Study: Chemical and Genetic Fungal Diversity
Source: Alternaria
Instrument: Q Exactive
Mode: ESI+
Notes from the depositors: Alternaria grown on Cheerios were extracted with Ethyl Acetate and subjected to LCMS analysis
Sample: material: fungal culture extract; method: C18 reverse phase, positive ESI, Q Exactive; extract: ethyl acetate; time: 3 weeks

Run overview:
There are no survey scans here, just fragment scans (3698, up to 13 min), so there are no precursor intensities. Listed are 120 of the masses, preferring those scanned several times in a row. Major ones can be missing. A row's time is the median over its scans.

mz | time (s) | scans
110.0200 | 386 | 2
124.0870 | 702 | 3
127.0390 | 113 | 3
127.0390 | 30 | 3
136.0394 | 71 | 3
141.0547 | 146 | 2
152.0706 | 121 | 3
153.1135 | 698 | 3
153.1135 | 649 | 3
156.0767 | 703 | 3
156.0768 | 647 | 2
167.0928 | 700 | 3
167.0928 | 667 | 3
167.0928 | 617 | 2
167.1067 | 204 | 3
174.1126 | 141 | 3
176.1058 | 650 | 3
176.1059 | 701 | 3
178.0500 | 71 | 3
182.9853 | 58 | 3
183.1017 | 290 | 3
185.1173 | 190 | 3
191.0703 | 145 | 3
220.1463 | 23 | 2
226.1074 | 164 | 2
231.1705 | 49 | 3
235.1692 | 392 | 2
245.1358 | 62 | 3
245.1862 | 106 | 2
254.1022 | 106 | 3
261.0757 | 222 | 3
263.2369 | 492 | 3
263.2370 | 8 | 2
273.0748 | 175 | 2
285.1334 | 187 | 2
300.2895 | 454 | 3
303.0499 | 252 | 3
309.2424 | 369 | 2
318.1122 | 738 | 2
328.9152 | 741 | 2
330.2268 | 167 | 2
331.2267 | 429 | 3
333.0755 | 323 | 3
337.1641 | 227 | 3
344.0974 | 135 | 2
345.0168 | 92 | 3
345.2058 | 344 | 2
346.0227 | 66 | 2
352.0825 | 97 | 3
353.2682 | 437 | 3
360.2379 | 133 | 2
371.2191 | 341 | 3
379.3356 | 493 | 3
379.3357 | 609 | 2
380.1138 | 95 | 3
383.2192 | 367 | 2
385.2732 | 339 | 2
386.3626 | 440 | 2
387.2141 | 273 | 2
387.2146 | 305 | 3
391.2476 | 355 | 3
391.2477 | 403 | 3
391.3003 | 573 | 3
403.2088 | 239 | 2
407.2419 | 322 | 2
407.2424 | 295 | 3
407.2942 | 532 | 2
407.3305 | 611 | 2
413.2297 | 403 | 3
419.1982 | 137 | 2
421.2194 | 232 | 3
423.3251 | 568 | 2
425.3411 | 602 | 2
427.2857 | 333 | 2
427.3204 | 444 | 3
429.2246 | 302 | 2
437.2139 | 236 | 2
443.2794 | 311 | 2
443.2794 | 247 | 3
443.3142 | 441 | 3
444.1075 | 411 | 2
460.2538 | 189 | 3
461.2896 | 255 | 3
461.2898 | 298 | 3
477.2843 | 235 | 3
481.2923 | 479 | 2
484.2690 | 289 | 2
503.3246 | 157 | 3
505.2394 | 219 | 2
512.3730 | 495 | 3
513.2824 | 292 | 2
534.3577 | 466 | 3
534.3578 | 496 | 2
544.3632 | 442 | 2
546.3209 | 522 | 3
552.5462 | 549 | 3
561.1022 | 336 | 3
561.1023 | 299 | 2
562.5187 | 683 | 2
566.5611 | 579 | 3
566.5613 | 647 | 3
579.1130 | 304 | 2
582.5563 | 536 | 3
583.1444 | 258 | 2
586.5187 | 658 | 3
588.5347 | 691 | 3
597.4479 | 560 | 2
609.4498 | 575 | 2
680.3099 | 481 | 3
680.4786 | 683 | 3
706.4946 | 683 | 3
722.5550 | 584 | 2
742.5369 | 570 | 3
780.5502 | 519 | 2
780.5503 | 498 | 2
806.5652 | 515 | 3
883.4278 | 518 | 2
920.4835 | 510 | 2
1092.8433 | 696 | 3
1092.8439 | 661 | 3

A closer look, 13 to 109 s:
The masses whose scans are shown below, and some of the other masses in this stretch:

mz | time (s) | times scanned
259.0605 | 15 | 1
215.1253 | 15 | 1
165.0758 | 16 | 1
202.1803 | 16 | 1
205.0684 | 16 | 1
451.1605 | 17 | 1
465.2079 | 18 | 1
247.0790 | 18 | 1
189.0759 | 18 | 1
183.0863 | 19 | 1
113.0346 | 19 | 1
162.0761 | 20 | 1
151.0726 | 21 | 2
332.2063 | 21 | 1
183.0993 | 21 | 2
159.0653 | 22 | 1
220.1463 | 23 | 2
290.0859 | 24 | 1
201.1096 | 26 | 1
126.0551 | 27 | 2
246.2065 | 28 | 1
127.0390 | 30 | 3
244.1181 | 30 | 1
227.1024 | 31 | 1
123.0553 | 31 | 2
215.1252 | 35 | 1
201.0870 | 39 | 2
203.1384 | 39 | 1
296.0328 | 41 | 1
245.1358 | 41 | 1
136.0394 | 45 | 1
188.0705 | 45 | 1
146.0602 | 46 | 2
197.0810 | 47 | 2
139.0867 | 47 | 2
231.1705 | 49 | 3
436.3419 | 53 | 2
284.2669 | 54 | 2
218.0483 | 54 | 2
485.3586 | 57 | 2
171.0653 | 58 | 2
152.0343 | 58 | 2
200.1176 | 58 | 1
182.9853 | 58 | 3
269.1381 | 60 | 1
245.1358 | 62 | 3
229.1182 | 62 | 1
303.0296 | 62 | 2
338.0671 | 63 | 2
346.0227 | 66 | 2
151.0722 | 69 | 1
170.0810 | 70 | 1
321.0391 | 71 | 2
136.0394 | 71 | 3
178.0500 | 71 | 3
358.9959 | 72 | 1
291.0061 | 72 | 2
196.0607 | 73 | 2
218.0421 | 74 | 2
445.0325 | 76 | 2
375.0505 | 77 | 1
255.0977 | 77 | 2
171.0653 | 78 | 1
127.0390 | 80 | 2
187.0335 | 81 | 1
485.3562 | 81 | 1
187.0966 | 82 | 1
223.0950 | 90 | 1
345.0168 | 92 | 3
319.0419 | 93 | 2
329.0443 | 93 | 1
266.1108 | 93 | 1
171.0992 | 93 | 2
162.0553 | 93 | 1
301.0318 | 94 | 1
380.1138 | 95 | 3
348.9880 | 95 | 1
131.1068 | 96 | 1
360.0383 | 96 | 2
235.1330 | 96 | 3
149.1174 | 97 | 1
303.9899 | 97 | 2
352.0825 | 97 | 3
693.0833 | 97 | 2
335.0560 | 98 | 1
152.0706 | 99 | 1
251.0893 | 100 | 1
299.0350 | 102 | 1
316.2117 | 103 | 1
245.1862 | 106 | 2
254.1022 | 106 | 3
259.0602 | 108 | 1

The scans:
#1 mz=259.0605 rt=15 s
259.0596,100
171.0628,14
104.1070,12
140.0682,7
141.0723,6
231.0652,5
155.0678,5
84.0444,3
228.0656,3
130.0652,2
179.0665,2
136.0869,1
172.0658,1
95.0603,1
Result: Neutral losses: CO to 231.0652. The ion is C14H11O5+. A better scan would help confirm this.

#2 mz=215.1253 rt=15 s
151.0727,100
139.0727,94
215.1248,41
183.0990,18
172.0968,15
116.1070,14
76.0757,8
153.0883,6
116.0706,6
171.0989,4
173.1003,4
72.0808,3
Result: Neutral losses: CH4O to 183.0990. [M+H]+ of C7H14N6O2; best candidate, uncertain: 2-N,4-N-bis(methoxymethyl)-1,3,5-triazine-2,4,6-triamine, COCNc1nc(N)nc(NCOC)n1.
Ranked candidates for C7H14N6O2 [M+H]+:
- 2-N,4-N-bis(methoxymethyl)-1,3,5-triazine-2,4,6-triamine, COCNc1nc(N)nc(NCOC)n1: 0.67
- 2-N,2-N-bis(methoxymethyl)-1,3,5-triazine-2,4,6-triamine, COCN(COC)c1nc(N)nc(N)n1: 0.10
- not listed: 0.23

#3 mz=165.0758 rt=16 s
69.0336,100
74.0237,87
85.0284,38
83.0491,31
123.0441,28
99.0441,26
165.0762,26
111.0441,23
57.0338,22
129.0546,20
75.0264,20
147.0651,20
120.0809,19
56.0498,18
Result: Neutral losses: H2O to 147.0651, 2 H2O to 129.0546, 3 H2O to 111.0441. By mass alone: 147.0651 C6H11O4+, 99.0441 C5H7O2+, 57.0338 C3H5O+, 56.0498 C3H6N+. No confident formula. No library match.

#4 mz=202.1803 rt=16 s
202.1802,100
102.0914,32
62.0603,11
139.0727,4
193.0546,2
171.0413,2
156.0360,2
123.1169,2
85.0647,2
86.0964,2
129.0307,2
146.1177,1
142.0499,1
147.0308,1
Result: Likely formula C11H23NO2 ([M+H]+, ion C11H24NO2+). A better scan would help confirm this.
Ranked candidates for C11H23NO2 [M+H]+:
- 4-Hydroxy-1-(2-hydroxyethyl)-2,2,6,6-tetramethylpiperidine, CC1(C)CC(O)CC(C)(C)N1CCO: 0.11
- not listed: 0.89

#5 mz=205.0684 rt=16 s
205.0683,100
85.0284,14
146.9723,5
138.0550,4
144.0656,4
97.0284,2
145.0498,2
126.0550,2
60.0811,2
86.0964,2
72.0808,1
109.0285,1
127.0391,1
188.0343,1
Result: By mass alone: 138.0550 C7H8NO2+, 126.0550 C6H8NO2+. No confident formula. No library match.

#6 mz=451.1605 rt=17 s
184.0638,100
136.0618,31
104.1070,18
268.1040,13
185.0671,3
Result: By mass alone: 136.0618 C5H6N5+, 104.1070 C5H14NO+. No confident formula. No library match.

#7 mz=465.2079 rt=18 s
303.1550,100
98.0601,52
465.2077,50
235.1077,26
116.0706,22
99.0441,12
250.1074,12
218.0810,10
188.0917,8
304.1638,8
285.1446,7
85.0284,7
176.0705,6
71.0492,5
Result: Neutral losses: C6H10O5 to 303.1550. Tentatively COC1=C(NC(CCC(N)=O)COC2OC(CO)C(O)C(O)C2O)CC(O)(CO)CC1=O or a related isomer (C19H32N2O11, [M+H]+).
Ranked candidates for C19H32N2O11 [M+H]+:
- COC1=C(NC(CCC(N)=O)COC2OC(CO)C(O)C(O)C2O)CC(O)(CO)CC1=O: 0.26
- COC1=C(NC(CCC(N)=O)COC2C(CO)OC(O)C(O)C2O)CC(O)(CO)CC1=O: 0.13
- not listed: 0.61

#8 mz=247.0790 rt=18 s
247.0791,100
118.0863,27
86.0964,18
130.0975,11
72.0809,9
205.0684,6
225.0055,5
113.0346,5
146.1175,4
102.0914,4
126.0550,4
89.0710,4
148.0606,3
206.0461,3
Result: Neutral losses: C2H2O to 205.0684. By mass alone: 126.0550 C6H8NO2+, 113.0346 C4H5N2O2+, 89.0710 C3H9N2O+, 72.0809 C4H10N+. No confident formula. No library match.

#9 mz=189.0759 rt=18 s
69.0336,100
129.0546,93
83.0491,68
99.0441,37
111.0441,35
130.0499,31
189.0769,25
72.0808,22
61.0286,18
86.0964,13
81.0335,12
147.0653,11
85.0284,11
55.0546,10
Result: Neutral losses: C2H2O to 147.0653, C2H4O2 to 129.0546. By mass alone: 129.0546 C6H9O3+, 111.0441 C6H7O2+, 99.0441 C5H7O2+, 83.0491 C5H7O+, 69.0336 C4H5O+. No confident formula. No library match.

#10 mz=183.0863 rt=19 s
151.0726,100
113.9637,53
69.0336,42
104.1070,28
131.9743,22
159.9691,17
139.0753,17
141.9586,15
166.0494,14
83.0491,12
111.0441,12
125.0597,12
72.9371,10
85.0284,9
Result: The ion is C6H15O6+. Much of the strong signal is not assigned to this ion.

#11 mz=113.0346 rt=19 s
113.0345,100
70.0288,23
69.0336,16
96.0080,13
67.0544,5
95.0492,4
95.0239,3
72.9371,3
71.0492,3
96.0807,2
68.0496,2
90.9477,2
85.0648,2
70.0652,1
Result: Neutral losses: NH3 to 96.0080, H2O to 95.0239, HNCO to 70.0288. Likely Uracil, O=c1cc[nH]c(=O)[nH]1 (C4H4N2O2, [M+H]+).
Ranked candidates for C4H4N2O2 [M+H]+:
- Uracil, O=c1cc[nH]c(=O)[nH]1: 0.78
- not listed: 0.22

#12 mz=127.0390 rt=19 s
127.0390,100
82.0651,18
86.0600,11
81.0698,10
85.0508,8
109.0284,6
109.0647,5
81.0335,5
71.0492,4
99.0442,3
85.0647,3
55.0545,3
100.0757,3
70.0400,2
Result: Neutral losses: H2O to 109.0284, CO to 99.0442, CH2O2 to 81.0335. The ion is C6H7O3+.

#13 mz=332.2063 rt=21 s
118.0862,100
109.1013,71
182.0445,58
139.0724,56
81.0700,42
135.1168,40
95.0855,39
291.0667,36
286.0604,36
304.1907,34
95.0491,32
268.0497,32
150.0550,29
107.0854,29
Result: Best ion formula, uncertain: C16H30NO6+. A better scan would help confirm this.

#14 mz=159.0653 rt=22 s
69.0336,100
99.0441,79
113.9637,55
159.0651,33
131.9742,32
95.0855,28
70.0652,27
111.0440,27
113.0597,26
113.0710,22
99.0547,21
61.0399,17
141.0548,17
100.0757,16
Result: Neutral losses: H2O to 141.0548, CH2O2 to 113.0597, C2H4O2 to 99.0441. By mass alone: 113.0710 C5H9N2O+, 113.0597 C6H9O2+, 111.0440 C6H7O2+, 99.0441 C5H7O2+, 69.0336 C4H5O+. No confident formula. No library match.

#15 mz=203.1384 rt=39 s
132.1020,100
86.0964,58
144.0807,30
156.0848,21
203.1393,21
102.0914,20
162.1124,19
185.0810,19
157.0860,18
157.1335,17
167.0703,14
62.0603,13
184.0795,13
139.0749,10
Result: Neutral losses: CH2O2 to 157.1335. Best ion formula, uncertain: C9H19N2O3+. Likely class: Carboxylic acids and derivatives.
Ranked candidates for C9H18N2O3 [M+H]+:
- Ala-Leu, CC(C)CC(NC(=O)C(C)N)C(=O)O: 0.18
- Ala-Ile, CCC(C)C(NC(=O)C(C)N)C(=O)O: 0.05
- not listed: 0.77

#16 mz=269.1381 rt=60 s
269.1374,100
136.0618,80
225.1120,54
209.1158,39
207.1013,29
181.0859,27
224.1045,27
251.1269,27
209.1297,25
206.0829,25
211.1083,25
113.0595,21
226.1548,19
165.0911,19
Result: Neutral losses: H2O to 251.1269. The ion is C14H21O5+.

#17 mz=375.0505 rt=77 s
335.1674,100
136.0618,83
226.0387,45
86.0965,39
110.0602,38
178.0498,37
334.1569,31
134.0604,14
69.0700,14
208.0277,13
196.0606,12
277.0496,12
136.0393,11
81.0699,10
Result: By mass alone: 136.0618 C5H6N5+, 110.0602 C6H8NO+, 86.0965 C5H12N+, 81.0699 C6H9+, 69.0700 C5H9+. No confident formula. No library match.

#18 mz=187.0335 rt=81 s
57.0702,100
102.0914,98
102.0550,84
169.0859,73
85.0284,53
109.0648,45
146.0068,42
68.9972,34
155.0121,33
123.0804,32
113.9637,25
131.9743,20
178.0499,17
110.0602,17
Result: By mass alone: 85.0284 C4H5O2+. No confident formula. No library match.

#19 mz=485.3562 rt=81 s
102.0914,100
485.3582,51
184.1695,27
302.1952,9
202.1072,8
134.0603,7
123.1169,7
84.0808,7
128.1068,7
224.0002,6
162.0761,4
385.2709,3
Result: Likely CC1(C)CC(OC(=O)CCC(=O)OC2CC(C)(C)N(CCO)C(C)(C)C2)CC(C)(C)N1CCO (C26H48N2O6, [M+H]+).
Ranked candidates for C26H48N2O6 [M+H]+:
- CC1(C)CC(OC(=O)CCC(=O)OC2CC(C)(C)N(CCO)C(C)(C)C2)CC(C)(C)N1CCO: 0.70
- CCON1C(C)(C)CC(OC(=O)CCC(=O)OC2CC(C)(C)N(OCC)C(C)(C)C2)CC1(C)C: 0.04
- not listed: 0.26

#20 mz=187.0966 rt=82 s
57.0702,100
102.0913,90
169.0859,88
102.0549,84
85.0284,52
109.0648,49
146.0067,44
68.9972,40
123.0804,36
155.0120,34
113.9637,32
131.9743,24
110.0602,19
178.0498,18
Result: Neutral losses: H2O to 169.0859, CH2O2 + H2O to 123.0804. By mass alone: 123.0804 C8H11O+, 110.0602 C6H8NO+, 109.0648 C7H9O+, 85.0284 C4H5O2+, 57.0702 C4H9+. No confident formula. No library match.

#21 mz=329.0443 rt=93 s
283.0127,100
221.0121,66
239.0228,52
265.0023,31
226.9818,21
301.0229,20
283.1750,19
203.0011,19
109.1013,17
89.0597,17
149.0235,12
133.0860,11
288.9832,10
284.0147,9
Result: By mass alone: 109.1013 C8H13+, 89.0597 C4H9O2+. No confident formula. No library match.

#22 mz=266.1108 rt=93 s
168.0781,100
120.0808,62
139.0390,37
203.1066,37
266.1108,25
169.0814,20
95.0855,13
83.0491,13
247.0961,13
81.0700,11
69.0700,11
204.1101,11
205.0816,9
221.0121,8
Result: By mass alone: 139.0390 C7H7O3+, 83.0491 C5H7O+, 81.0700 C6H9+, 69.0700 C5H9+. Formula candidates: C10H17N3NaO4+ 0.14. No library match.

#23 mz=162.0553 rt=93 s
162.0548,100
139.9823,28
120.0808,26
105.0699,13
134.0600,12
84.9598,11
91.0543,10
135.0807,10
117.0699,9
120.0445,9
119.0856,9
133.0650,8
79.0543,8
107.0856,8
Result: Neutral losses: CO to 134.0600, C2H2O to 120.0445. Best ion formula, uncertain: C9H8NO2+.

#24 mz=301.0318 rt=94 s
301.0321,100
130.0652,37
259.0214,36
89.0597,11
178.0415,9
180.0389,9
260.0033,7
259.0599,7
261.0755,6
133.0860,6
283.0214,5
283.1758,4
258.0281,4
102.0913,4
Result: Neutral losses: H2O to 283.0214, C2H2O to 259.0214. Likely formula C13H10O7 ([M+Na]+, ion C13H10NaO7+).

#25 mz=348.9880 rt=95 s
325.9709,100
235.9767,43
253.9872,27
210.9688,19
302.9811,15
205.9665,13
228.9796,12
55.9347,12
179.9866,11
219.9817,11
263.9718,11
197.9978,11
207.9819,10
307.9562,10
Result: Reads as inorganic or metal-containing ion.

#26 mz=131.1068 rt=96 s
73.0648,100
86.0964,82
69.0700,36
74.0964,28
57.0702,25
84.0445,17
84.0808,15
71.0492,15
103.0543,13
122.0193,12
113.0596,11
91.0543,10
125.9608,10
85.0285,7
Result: By mass alone: 86.0964 C5H12N+, 74.0964 C4H12N+, 73.0648 C4H9O+, 69.0700 C5H9+, 57.0702 C4H9+. No confident formula. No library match.

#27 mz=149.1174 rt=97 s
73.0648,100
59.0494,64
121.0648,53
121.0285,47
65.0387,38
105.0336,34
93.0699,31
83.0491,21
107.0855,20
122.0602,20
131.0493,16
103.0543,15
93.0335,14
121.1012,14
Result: Likely formula C7H16O3 ([M+H]+, ion C7H17O3+).

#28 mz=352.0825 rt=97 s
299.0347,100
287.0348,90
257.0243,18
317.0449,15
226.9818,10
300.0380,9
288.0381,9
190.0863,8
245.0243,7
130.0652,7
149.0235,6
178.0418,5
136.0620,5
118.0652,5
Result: Neutral losses: H2O + NH3 to 317.0449. [M+NH4]+ of C13H16Cl2N2O4; best candidate, uncertain: CC(=O)Nc1ccc(C(O)C(CO)NC(=O)C(Cl)Cl)cc1.
Ranked candidates for C13H16Cl2N2O4 [M+NH4]+:
- CC(=O)Nc1ccc(C(O)C(CO)NC(=O)C(Cl)Cl)cc1: 0.66
- CC(=O)Nc1cccc(C(O)C(CO)NC(=O)C(Cl)Cl)c1 (in silico): 0.03
- not listed: 0.31

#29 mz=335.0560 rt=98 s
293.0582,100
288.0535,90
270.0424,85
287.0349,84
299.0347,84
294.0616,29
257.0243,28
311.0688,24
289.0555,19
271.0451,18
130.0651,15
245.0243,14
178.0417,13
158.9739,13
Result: Appears at about the same time as scan 28, and together they fit one molecule, C13H16Cl2N2O4, as [M+NH4]+ there and [M+H]+ here. The ion is then C13H17Cl2N2O4+.
Ranked candidates for C13H16Cl2N2O4 [M+H]+:
- CC(=O)Nc1ccc(C(O)C(CO)NC(=O)C(Cl)Cl)cc1: 0.50
- not listed: 0.50

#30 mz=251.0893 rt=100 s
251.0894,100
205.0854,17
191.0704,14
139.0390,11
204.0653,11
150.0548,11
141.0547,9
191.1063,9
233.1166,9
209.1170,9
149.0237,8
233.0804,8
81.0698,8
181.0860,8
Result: The ion is C11H16NaO5+. This ion alone may not settle the call.

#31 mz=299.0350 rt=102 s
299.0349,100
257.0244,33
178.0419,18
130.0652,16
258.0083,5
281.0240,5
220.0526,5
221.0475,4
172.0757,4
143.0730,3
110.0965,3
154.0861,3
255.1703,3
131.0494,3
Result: Neutral losses: H2O to 281.0240, C2H2O to 257.0244. Likely formula C13H12Cl2N2O2 ([M+H]+, ion C13H13Cl2N2O2+).

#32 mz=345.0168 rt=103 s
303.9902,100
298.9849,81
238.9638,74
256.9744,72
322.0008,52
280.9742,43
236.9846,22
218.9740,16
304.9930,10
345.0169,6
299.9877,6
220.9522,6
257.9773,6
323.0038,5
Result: Reads as inorganic or metal-containing ion.

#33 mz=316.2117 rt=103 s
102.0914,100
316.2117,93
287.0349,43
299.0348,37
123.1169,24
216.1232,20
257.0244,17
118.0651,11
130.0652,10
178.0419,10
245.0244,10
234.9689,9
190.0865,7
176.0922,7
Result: Tentatively COC(=O)CCC(=O)OCCN1C(C)(C)CC(O)CC1(C)C or a related isomer (C16H29NO5, [M+H]+).
Ranked candidates for C16H29NO5 [M+H]+:
- COC(=O)CCC(=O)OCCN1C(C)(C)CC(O)CC1(C)C: 0.12
- C=C(CC(=O)OC)OOCCN1C(C)(C)CC(O)CC1(C)C: 0.03
- not listed: 0.85

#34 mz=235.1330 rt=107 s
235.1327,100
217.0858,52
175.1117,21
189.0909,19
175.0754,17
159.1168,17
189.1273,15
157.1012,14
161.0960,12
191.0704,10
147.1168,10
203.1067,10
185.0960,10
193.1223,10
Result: Neutral losses: CH4O to 203.1067, CH2O2 to 189.1273, C2H6O to 189.0909, C2H4O2 to 175.1117. The ion is C14H19O3+. Likely class: Pyrans.
Ranked candidates for C14H18O3 [M+H]+:
- Phomenin B, CC=C(C)C=C(C)c1cc(OC)c(C)c(=O)o1: 0.11
- CC=C(C)C=C(C)c1oc(=O)cc(OC)c1C: 0.07
- not listed: 0.82

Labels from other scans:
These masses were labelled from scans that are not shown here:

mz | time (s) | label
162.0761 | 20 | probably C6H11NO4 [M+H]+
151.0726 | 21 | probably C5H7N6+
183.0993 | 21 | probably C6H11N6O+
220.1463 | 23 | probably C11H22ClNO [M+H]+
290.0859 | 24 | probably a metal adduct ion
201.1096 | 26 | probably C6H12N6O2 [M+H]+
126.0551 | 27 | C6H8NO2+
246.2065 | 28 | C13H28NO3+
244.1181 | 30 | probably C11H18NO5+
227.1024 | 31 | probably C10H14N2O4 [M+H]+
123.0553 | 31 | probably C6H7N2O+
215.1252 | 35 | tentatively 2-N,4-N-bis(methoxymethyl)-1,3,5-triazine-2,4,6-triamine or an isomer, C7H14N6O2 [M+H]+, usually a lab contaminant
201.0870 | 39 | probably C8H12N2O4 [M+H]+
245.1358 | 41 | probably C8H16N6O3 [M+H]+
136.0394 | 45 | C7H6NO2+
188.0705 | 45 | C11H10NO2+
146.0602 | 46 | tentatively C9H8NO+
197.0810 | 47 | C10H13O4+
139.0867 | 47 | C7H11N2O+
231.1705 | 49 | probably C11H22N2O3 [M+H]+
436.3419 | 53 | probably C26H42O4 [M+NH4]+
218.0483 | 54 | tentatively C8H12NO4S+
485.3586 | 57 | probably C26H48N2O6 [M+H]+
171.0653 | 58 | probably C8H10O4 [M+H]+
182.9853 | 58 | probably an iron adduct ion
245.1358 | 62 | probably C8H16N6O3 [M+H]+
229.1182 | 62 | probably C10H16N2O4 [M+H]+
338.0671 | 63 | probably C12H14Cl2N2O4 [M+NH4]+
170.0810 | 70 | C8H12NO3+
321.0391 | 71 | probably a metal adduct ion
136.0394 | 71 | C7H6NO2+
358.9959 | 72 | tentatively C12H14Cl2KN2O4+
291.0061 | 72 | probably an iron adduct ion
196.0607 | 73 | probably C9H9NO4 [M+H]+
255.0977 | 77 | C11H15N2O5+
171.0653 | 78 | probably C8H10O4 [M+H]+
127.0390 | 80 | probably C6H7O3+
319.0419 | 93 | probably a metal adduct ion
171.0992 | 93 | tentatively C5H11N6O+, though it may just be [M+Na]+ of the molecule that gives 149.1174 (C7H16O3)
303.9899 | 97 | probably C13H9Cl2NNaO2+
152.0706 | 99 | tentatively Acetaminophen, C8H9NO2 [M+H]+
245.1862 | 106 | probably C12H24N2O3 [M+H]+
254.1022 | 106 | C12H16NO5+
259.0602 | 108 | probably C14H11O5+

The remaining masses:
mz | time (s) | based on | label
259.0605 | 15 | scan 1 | probably C14H11O5+
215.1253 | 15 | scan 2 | tentatively 2-N,4-N-bis(methoxymethyl)-1,3,5-triazine-2,4,6-triamine, C7H14N6O2 [M+H]+, usually a lab contaminant
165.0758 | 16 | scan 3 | unassigned
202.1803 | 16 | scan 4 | probably C11H23NO2 [M+H]+
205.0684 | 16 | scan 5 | unassigned
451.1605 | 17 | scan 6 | unassigned
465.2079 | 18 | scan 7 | tentatively COC1=C(NC(CCC(N)=O)COC2OC(CO)C(O)C(O)C2O)CC(O)(CO)CC1=O or an isomer, C19H32N2O11 [M+H]+
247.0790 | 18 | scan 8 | unassigned
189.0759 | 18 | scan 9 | unassigned
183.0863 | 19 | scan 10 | probably C6H15O6+ (the spectrum may be mixed)
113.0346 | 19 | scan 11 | likely Uracil, C4H4N2O2 [M+H]+
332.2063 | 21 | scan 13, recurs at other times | tentatively C16H30NO6+ (perhaps background, or a peak's tail)
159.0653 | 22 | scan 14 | unassigned
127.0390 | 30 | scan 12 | probably C6H7O3+
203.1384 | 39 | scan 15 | tentatively C9H19N2O3+
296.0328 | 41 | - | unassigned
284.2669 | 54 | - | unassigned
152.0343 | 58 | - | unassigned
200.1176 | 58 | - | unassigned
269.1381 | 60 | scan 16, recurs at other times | C14H21O5+ (perhaps background, or a peak's tail)
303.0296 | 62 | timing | probably [M+H-H2O]+ of the molecule that gives 338.0671 (C12H14Cl2N2O4)
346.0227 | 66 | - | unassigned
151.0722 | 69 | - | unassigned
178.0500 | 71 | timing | probably [M+H-H2O]+ of the molecule that gives 196.0607 (C9H9NO4)
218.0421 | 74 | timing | probably [M+Na]+ of the molecule that gives 196.0607 (C9H9NO4)
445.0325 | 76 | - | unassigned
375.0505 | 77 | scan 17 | unassigned
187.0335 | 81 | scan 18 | unassigned
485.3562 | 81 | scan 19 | likely CC1(C)CC(OC(=O)CCC(=O)OC2CC(C)(C)N(CCO)C(C)(C)C2)CC(C)(C)N1CCO, C26H48N2O6 [M+H]+, usually a lab contaminant
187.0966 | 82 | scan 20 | unassigned
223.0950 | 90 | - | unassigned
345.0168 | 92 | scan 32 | probably an inorganic or metal-containing ion
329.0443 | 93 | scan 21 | unassigned
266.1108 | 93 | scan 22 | unassigned
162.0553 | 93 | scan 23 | tentatively C9H8NO2+
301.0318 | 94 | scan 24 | probably C13H10O7 [M+Na]+
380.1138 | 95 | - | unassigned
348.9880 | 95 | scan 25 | probably an inorganic or metal-containing ion
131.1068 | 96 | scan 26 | unassigned
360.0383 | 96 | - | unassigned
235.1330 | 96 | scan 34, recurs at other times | C14H19O3+ (perhaps background, or a peak's tail)
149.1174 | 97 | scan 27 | probably C7H16O3 [M+H]+
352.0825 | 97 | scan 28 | tentatively CC(=O)Nc1ccc(C(O)C(CO)NC(=O)C(Cl)Cl)cc1, C13H16Cl2N2O4 [M+NH4]+
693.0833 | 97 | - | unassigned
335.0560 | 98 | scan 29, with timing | probably [M+H]+ of the molecule that gives 352.0825 (tentatively CC(=O)Nc1ccc(C(O)C(CO)NC(=O)C(Cl)Cl)cc1)
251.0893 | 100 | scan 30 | probably C11H16NaO5+
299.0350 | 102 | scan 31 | probably C13H12Cl2N2O2 [M+H]+
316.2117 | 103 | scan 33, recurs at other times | tentatively COC(=O)CCC(=O)OCCN1C(C)(C)CC(O)CC1(C)C or an isomer, C16H29NO5 [M+H]+, usually a lab contaminant (perhaps background, or a peak's tail)

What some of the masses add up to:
- At 63 s, 2 masses probably come from one molecule, C12H14Cl2N2O4: 338.0671 [M+NH4]+ and 303.0296 [M+H-H2O]+.
- At 73 s, 3 masses probably come from one molecule, C9H9NO4: 196.0607 [M+H]+, 218.0421 [M+Na]+ and 178.0500 [M+H-H2O]+.
- At 97 s, 2 masses probably come from one molecule, tentatively CC(=O)Nc1ccc(C(O)C(CO)NC(=O)C(Cl)Cl)cc1 (C13H16Cl2N2O4): 352.0825 [M+NH4]+ and 335.0560 [M+H]+.